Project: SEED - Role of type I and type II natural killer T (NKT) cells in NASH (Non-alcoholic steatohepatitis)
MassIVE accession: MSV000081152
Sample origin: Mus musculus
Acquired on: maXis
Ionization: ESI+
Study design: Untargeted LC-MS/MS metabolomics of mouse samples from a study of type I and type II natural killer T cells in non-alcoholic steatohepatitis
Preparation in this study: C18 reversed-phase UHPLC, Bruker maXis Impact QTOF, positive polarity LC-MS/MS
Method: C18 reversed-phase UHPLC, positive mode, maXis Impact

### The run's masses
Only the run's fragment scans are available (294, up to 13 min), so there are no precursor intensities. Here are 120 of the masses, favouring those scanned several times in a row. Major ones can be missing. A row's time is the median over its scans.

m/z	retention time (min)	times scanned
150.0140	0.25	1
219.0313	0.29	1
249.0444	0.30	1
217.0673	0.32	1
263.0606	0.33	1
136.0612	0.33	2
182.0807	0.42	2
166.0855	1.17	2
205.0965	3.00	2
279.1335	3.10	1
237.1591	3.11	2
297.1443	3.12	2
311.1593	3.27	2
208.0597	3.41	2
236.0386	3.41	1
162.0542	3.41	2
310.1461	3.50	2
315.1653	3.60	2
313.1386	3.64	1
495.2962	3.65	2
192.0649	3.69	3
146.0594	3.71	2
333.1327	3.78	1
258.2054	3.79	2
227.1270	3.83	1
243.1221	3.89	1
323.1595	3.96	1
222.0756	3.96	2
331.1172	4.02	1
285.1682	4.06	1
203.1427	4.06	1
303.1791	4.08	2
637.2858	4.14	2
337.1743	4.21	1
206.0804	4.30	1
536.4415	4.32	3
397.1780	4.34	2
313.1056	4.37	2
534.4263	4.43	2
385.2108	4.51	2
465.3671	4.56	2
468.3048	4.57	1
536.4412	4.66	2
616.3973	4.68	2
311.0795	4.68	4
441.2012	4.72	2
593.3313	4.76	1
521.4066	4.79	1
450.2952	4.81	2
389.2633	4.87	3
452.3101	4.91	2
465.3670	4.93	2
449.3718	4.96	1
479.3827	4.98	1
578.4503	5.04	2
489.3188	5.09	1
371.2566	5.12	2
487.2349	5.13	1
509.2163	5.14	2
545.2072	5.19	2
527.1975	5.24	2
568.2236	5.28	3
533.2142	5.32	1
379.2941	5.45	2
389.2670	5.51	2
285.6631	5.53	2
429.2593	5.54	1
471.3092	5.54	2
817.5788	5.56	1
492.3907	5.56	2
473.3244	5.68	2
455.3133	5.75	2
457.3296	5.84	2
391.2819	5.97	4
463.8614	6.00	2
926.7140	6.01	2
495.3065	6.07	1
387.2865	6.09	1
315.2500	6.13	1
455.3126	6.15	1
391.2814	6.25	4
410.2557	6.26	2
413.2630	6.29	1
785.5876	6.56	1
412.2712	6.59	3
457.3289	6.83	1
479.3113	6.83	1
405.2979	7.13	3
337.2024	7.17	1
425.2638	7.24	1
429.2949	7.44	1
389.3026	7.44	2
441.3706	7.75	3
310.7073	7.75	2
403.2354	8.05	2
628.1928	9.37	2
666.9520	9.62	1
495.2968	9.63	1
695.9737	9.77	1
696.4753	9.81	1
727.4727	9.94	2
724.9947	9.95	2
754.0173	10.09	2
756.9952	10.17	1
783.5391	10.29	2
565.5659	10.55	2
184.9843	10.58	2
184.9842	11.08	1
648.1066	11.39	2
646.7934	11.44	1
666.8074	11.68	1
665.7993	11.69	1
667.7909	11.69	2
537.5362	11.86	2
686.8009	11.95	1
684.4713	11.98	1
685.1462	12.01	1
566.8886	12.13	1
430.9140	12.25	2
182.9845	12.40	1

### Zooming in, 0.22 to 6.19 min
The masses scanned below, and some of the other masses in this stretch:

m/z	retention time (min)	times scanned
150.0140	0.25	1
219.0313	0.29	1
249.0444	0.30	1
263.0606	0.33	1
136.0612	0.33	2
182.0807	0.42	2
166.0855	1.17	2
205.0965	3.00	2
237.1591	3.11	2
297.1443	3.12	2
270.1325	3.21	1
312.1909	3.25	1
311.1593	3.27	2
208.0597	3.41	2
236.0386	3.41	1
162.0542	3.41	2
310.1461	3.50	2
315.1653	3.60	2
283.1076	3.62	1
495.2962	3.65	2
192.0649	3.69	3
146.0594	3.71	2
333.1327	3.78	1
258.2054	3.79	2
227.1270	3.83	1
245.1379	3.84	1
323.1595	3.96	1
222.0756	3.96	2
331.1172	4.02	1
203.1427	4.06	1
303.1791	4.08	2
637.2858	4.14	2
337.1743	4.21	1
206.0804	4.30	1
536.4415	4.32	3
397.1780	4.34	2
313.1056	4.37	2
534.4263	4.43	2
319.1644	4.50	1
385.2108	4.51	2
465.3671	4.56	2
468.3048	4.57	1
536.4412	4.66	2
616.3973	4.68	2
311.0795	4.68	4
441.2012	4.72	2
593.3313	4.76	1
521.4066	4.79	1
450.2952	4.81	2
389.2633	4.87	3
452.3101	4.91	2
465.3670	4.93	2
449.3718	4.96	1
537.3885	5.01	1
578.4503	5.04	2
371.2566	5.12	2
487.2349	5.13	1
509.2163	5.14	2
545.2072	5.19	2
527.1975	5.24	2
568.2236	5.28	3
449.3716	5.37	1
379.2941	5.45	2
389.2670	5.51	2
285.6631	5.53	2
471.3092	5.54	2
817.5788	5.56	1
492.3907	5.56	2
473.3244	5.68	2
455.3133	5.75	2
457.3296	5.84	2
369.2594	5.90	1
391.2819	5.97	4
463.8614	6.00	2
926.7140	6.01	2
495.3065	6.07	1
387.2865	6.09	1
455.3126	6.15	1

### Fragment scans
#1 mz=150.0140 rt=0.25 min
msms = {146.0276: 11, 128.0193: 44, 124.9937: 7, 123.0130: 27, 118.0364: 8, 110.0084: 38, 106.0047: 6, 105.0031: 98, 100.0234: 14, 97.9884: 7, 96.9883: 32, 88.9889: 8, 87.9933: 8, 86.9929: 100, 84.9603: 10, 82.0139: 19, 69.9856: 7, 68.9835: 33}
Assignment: Reads as magnesium adduct ion (MgC4H7O3Na+).

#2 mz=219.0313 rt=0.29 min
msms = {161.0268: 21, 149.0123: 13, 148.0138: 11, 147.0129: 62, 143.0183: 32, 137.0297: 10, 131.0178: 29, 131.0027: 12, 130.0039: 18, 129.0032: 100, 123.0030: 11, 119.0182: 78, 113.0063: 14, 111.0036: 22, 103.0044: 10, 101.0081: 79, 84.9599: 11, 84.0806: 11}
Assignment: No formula scored well. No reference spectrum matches.

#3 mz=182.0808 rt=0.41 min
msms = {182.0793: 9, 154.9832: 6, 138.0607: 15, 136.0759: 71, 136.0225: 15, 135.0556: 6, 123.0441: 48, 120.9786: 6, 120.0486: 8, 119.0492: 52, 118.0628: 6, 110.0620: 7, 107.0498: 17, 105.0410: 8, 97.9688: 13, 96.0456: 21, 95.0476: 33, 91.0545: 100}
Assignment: [M+H]+ of C9H11NO3, probably Tyrosine, NC(Cc1ccc(O)cc1)C(=O)O. This scan alone may not settle the call.
Structure candidates for C9H11NO3 [M+H]+, most likely first:
Tyrosine, NC(Cc1ccc(O)cc1)C(=O)O (84%)
something else (16%)
Peaks:
91.0545 = C7H7+ benzyl/tropylium
95.0476 = C6H7O+ (piece *c1ccc(O)cc1)
119.0492 = C8H7O+
123.0441 = C7H7O2+
136.0759 = C8H10NO+ tyrosine immonium
182.0793 = C9H12NO3+ (precursor)

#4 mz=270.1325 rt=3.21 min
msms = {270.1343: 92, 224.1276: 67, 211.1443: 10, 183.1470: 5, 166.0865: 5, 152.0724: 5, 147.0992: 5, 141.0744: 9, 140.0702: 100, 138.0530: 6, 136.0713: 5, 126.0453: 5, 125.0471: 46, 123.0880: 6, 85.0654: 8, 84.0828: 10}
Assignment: Precursor loses CH2O2 to 224.1276. Fragments with one fitting formula: 140.0702 C7H10NO2+. No formula scored well. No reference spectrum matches.

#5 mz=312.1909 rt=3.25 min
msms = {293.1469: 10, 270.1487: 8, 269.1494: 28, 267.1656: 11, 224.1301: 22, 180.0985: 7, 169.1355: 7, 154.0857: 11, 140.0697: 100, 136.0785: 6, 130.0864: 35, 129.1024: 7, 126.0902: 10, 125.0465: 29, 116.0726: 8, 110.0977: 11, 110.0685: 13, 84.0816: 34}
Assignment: Fragments with one fitting formula: 154.0857 C8H12NO2+, 140.0697 C7H10NO2+. No formula scored well. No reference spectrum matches.

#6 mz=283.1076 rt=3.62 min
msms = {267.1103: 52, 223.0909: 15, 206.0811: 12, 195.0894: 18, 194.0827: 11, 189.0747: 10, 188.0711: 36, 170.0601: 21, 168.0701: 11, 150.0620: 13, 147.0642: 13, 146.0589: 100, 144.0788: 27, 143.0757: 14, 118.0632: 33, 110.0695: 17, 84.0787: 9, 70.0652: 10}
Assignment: Fragments with one fitting formula: 70.0652 C4H8N+. No formula scored well. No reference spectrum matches.

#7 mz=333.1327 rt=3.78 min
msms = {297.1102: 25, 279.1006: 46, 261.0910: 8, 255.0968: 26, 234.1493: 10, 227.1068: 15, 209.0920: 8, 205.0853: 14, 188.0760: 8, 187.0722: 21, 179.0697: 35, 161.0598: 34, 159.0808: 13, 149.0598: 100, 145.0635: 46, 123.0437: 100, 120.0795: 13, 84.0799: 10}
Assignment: Precursor loses 2 H2O to 297.1102, 3 H2O to 279.1006. Fragments with one fitting formula: 123.0437 C7H7O2+, 120.0795 C8H10N+, 84.0799 C5H10N+. Formula candidates: C10H27N2O6P2+ 0.36. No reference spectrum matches.

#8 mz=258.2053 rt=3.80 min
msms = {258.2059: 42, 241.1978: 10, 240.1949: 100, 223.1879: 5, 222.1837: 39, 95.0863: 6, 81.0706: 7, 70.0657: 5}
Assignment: Likely formula C14H27NO3 ([M+H]+, ion C14H28NO3+). This scan alone may not settle the call.
Structure candidates for C14H27NO3 [M+H]+, most likely first:
CC1NC(CCCCCCCC(=O)O)CCC1O (10%)
something else (90%)
Peaks:
70.0657 = C4H8N+
222.1837 = C14H24NO+
240.1949 = C14H26NO2+
258.2059 = C14H28NO3+ (precursor)

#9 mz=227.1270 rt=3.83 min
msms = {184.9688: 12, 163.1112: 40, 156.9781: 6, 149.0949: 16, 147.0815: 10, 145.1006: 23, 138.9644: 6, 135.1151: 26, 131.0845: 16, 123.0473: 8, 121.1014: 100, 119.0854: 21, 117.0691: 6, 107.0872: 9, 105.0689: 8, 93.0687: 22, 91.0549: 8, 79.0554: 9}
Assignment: Tentative composition C12H19O4+. This spectrum alone may not be enough to confirm it.
Structure candidates for C12H18O4 [M+H]+, most likely first:
12-hydroxyjasmonic acid, O=C(O)CC1CCC(=O)C1CC=CCCO (12%)
5-[4-(5-oxooxolan-2-yl)butyl]oxolan-2-one, O=C1CCC(CCCCC2CCC(=O)O2)O1 (7%)
something else (81%)
Peaks:
93.0687 = C7H9+
105.0689 = C8H9+
117.0691 = C9H9+
119.0854 = C9H11+
121.1014 = C9H13+
131.0845 = C10H11+
135.1151 = C10H15+
145.1006 = C11H13+
149.0949 = C10H13O+
163.1112 = C11H15O+

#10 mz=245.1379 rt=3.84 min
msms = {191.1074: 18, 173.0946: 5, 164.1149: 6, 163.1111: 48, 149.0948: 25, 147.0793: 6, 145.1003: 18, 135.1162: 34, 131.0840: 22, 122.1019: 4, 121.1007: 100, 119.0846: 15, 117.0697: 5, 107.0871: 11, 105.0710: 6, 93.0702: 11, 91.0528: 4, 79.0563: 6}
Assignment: Likely formula C12H20O5 ([M+H]+, ion C12H21O5+).
Peaks:
93.0702 = C7H9+
117.0697 = C9H9+
119.0846 = C9H11+
121.1007 = C9H13+
131.0840 = C10H11+
135.1162 = C10H15+
145.1003 = C11H13+
147.0793 = C10H11O+
149.0948 = C10H13O+
163.1111 = C11H15O+
173.0946 = C12H13O+

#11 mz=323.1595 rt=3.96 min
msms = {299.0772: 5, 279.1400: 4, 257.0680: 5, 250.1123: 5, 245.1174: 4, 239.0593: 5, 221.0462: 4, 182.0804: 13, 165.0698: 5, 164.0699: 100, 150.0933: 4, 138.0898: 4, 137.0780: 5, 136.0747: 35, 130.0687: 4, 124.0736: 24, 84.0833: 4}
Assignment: Tentative composition C16H23N2O5+. This scan alone may not settle the call.
Peaks:
136.0747 = C8H10NO+
164.0699 = C9H10NO2+
165.0698 = C13H9+
182.0804 = C9H12NO3+

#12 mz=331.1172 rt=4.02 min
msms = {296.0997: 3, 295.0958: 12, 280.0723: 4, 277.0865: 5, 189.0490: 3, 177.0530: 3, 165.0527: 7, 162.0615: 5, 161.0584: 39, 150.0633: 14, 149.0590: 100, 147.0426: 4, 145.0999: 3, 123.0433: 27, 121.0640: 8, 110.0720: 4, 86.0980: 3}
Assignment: Tentative composition C18H19O6+. Another ion of the same compound would help confirm this.
Peaks:
121.0640 = C8H9O+
123.0433 = C7H7O2+
147.0426 = C9H7O2+
149.0590 = C9H9O2+
161.0584 = C10H9O2+
295.0958 = C18H15O4+

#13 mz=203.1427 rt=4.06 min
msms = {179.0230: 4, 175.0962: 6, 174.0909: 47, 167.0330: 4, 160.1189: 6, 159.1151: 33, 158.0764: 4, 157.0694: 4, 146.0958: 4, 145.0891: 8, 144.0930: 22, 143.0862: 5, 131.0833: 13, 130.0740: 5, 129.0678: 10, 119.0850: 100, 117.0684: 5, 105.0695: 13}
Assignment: Fragments with one fitting formula: 119.0850 C9H11+, 105.0695 C8H9+. No formula scored well. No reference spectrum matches.

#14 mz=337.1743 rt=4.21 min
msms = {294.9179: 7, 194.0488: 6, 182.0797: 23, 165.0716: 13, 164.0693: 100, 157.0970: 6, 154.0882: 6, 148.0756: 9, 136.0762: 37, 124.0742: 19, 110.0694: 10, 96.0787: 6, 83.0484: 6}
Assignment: Tentative composition C17H25N2O5+.
Peaks:
83.0484 = C5H7O+
124.0742 = C7H10NO+
148.0756 = C9H10NO+
157.0970 = C7H13N2O2+
164.0693 = C9H10NO2+
182.0797 = C9H12NO3+

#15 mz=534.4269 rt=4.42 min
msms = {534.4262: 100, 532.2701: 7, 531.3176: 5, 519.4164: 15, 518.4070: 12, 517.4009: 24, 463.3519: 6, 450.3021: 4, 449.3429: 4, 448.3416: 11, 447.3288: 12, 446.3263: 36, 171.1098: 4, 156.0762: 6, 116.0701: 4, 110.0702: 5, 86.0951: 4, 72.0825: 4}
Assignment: Precursor loses NH3 to 517.4009. Fragments with one fitting formula: 116.0701 C5H10NO2+, 110.0702 C5H8N3+. No formula scored well. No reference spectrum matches.

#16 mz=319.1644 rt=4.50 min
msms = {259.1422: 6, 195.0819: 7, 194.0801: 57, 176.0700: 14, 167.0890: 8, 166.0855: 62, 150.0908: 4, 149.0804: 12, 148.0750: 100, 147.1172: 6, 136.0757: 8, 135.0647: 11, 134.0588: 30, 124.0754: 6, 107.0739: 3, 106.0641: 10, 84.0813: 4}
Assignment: Likely formula C17H22N2O4 ([M+H]+, ion C17H23N2O4+).
Peaks:
106.0641 = C7H8N+
124.0754 = C7H10NO+
134.0588 = C8H8NO+
136.0757 = C8H10NO+
148.0750 = C9H10NO+
150.0908 = C9H12NO+
166.0855 = C9H12NO2+
176.0700 = C10H10NO2+
194.0801 = C10H12NO3+
259.1422 = C15H19N2O2+

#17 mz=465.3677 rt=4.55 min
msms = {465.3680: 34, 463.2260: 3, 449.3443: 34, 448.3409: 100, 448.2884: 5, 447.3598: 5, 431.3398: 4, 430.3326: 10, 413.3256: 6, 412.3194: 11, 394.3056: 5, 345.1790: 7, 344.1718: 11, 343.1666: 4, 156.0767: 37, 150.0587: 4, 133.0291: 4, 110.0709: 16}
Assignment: Tentative composition C27H49N2O4+.
Peaks:
412.3194 = C27H42NO2+
448.3409 = C27H46NO4+
465.3680 = C27H49N2O4+ (precursor)

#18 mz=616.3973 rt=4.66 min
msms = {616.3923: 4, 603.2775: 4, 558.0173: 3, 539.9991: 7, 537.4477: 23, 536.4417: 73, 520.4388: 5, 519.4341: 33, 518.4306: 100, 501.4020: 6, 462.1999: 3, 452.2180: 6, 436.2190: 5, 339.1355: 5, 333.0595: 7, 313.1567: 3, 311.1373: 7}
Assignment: Likely formula C31H57N3O7S ([M+H]+, ion C31H58N3O7S+).

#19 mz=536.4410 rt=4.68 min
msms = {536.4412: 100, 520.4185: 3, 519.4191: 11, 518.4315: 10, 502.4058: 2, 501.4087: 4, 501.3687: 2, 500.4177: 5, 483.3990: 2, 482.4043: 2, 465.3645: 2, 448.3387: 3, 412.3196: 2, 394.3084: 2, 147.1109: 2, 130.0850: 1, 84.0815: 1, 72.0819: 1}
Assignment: Ion formula C31H58N3O4+; adduct and structure open. This scan alone may not settle the call.

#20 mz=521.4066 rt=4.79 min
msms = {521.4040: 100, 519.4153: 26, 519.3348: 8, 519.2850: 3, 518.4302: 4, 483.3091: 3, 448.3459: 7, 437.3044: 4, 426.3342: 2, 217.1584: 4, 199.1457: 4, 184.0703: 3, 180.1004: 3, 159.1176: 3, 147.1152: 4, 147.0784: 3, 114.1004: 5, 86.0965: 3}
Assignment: Fragments with one fitting formula: 86.0965 C5H12N+. No formula scored well. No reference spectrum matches.

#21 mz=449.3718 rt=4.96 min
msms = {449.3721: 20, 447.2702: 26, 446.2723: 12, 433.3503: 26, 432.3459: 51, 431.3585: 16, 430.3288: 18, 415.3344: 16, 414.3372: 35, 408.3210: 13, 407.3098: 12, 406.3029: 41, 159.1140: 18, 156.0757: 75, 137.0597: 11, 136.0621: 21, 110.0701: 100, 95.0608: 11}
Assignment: Tentative composition C27H49N2O3+.

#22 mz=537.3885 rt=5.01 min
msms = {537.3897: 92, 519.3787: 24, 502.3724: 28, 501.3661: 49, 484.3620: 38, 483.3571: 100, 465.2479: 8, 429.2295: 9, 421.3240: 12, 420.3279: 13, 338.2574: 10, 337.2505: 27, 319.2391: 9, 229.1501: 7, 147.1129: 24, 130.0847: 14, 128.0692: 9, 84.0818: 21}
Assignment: [M+H]+ of C30H52N2O6; best candidate, uncertain: Lys-CA, CC(CCC(=O)NC(CCCCN)C(=O)O)C1CCC2C3C(O)CC4CC(O)CCC4(C)C3CC(O)C12C.
Structure candidates for C30H52N2O6 [M+H]+, most likely first:
Lys-CA, CC(CCC(=O)NC(CCCCN)C(=O)O)C1CCC2C3C(O)CC4CC(O)CCC4(C)C3CC(O)C12C (54%)
something else (46%)
Peaks:
128.0692 = C6H10NO2+
130.0847 = C6H12NO2+
147.1129 = C6H15N2O2+
420.3279 = C22H46NO6+
421.3240 = C21H45N2O6+
483.3571 = C30H47N2O3+
501.3661 = C30H49N2O4+
502.3724 = C30H50N2O4+•
537.3897 = C30H53N2O6+ (precursor)

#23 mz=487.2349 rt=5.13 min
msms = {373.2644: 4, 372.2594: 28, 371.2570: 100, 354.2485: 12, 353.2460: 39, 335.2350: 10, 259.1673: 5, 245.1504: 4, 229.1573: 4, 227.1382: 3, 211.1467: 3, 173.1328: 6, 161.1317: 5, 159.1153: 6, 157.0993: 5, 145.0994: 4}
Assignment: Tentative composition C24H39O8S+. This scan alone may not settle the call. Much of the strong signal is not assigned to this ion.

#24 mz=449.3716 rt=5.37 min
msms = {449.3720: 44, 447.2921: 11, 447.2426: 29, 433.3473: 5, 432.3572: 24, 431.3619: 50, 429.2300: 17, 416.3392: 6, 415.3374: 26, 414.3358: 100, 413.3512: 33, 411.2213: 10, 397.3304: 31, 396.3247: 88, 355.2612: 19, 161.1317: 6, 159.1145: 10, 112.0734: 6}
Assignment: Likely formula C27H48N2O3 ([M+H]+, ion C27H49N2O3+).
Structure candidates for C27H48N2O3 [M+H]+, most likely first:
CC(CCC(=O)NCCCN)C1CCC2C3CCC4CC(O)CCC4(C)C3CC(O)C12C (in silico) (5%)
CC(CCC(=O)NCCCN)C1CCC2C3CC(O)C4CC(O)CCC4(C)C3CCC12C (in silico) (5%)
something else (90%)
Peaks:
161.1317 = C12H17+
396.3247 = C27H42NO+
413.3512 = C27H45N2O+
414.3358 = C27H44NO2+
431.3619 = C27H47N2O2+
449.3720 = C27H49N2O3+ (precursor)

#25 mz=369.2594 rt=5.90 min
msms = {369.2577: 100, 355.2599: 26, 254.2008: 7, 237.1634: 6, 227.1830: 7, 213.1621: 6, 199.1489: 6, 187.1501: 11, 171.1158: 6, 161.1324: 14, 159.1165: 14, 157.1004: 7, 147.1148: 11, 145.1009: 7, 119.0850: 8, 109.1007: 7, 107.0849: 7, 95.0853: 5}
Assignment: Fragments with one fitting formula: 171.1158 C13H15+, 159.1165 C12H15+, 157.1004 C12H13+, 145.1009 C11H13+, 119.0850 C9H11+, 109.1007 C8H13+, 107.0849 C8H11+, 95.0853 C7H11+. No formula scored well. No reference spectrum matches.

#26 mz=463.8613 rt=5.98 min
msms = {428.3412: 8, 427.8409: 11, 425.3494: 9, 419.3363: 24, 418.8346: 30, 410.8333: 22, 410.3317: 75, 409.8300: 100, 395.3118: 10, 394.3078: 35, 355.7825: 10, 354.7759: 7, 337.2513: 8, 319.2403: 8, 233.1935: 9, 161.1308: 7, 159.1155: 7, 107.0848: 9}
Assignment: Precursor loses 2 H2O to 427.8409, 3 H2O to 409.8300. Fragments with one fitting formula: 159.1155 C12H15+, 107.0848 C8H11+. No formula scored well. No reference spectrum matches.

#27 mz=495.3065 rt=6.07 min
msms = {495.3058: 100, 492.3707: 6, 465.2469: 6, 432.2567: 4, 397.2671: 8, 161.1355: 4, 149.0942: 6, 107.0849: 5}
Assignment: Ion formula C29H44NaO5+; adduct and structure open. Another ion of the same compound would help confirm this.

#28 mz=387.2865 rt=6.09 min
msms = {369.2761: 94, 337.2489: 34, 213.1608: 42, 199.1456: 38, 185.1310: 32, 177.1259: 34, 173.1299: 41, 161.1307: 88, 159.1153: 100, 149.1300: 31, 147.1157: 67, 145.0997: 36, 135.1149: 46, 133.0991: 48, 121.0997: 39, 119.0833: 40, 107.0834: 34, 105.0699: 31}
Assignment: Tentative composition C25H39O3+. This scan alone may not settle the call.
Peaks:
105.0699 = C8H9+
121.0997 = C9H13+
145.0997 = C11H13+
147.1157 = C11H15+
159.1153 = C12H15+
161.1307 = C12H17+
177.1259 = C12H17O+
185.1310 = C14H17+
369.2761 = C25H37O2+

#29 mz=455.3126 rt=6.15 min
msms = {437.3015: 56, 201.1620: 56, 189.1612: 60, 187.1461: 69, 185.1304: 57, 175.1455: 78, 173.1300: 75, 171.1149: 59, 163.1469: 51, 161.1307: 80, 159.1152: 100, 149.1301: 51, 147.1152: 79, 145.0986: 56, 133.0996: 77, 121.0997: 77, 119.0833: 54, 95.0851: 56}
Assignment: Tentative composition C29H43O4+. This scan alone may not settle the call.
Peaks:
95.0851 = C7H11+
121.0997 = C9H13+
133.0996 = C10H13+
147.1152 = C11H15+
159.1152 = C12H15+
161.1307 = C12H17+
163.1469 = C12H19+
171.1149 = C13H15+
187.1461 = C14H19+
201.1620 = C15H21+
437.3015 = C29H41O3+

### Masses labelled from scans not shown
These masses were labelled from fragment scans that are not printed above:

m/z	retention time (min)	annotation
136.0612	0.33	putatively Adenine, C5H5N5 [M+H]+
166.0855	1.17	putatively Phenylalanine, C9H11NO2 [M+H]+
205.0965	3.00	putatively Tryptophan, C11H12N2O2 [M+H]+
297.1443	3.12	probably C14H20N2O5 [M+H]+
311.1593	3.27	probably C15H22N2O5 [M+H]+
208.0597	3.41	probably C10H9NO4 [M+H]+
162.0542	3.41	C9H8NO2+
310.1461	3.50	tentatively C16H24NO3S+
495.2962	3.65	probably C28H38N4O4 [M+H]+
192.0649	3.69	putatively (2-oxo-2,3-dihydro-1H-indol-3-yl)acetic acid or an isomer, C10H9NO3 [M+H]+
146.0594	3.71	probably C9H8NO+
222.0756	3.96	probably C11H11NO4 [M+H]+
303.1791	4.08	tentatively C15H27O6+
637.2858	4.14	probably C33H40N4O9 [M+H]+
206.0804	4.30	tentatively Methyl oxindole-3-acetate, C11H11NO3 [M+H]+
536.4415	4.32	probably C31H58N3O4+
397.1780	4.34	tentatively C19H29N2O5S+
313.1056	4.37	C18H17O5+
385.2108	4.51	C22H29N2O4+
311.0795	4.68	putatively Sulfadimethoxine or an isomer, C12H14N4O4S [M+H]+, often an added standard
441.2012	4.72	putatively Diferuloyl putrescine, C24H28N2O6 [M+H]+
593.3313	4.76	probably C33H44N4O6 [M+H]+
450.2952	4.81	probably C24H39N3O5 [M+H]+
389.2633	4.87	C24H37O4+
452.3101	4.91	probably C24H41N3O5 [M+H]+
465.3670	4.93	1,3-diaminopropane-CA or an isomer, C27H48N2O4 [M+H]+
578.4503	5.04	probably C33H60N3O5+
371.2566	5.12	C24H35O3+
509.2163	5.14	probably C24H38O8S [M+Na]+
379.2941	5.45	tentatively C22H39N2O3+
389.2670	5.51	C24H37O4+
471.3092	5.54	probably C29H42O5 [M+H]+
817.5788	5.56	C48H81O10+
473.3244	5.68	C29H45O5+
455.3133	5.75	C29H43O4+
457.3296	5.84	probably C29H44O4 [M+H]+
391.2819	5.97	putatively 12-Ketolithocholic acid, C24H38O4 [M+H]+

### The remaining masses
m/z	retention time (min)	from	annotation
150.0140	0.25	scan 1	probably a magnesium adduct ion
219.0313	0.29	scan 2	no label
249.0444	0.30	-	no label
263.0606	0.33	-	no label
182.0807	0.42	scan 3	likely Tyrosine, C9H11NO3 [M+H]+
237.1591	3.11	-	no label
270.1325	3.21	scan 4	no label
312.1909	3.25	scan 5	no label
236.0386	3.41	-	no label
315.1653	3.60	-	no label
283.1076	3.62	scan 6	no label
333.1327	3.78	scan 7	no label
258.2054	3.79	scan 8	probably C14H27NO3 [M+H]+
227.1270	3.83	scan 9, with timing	probably [M+H-H2O]+ of the molecule that gives 245.1379 (C12H20O5)
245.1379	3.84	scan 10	probably C12H20O5 [M+H]+
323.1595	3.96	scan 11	tentatively C16H23N2O5+
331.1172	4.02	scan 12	tentatively C18H19O6+
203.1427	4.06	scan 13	no label
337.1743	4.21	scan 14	tentatively C17H25N2O5+
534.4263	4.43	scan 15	no label
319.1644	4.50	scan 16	probably C17H22N2O4 [M+H]+
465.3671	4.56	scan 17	tentatively C27H49N2O4+
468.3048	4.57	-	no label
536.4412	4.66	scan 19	probably C31H58N3O4+
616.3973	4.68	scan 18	probably C31H57N3O7S [M+H]+
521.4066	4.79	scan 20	no label
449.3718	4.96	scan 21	tentatively C27H49N2O3+
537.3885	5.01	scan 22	tentatively Lys-CA, C30H52N2O6 [M+H]+
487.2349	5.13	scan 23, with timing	probably [M+H]+ of the molecule that gives 509.2163 (C24H38O8S)
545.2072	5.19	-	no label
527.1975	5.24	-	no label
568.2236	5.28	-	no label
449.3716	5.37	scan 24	probably C27H48N2O3 [M+H]+
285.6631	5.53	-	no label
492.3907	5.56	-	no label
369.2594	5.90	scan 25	no label
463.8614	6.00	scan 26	no label
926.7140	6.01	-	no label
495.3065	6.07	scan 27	probably C29H44NaO5+
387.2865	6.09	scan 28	tentatively C25H39O3+
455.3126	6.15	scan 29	tentatively C29H43O4+

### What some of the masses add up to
- At 3.84 min, 2 masses probably come from one molecule, C12H20O5: 245.1379 [M+H]+ and 227.1270 [M+H-H2O]+.
- At 5.14 min, 2 masses probably come from one molecule, C24H38O8S: 509.2163 [M+Na]+ and 487.2349 [M+H]+.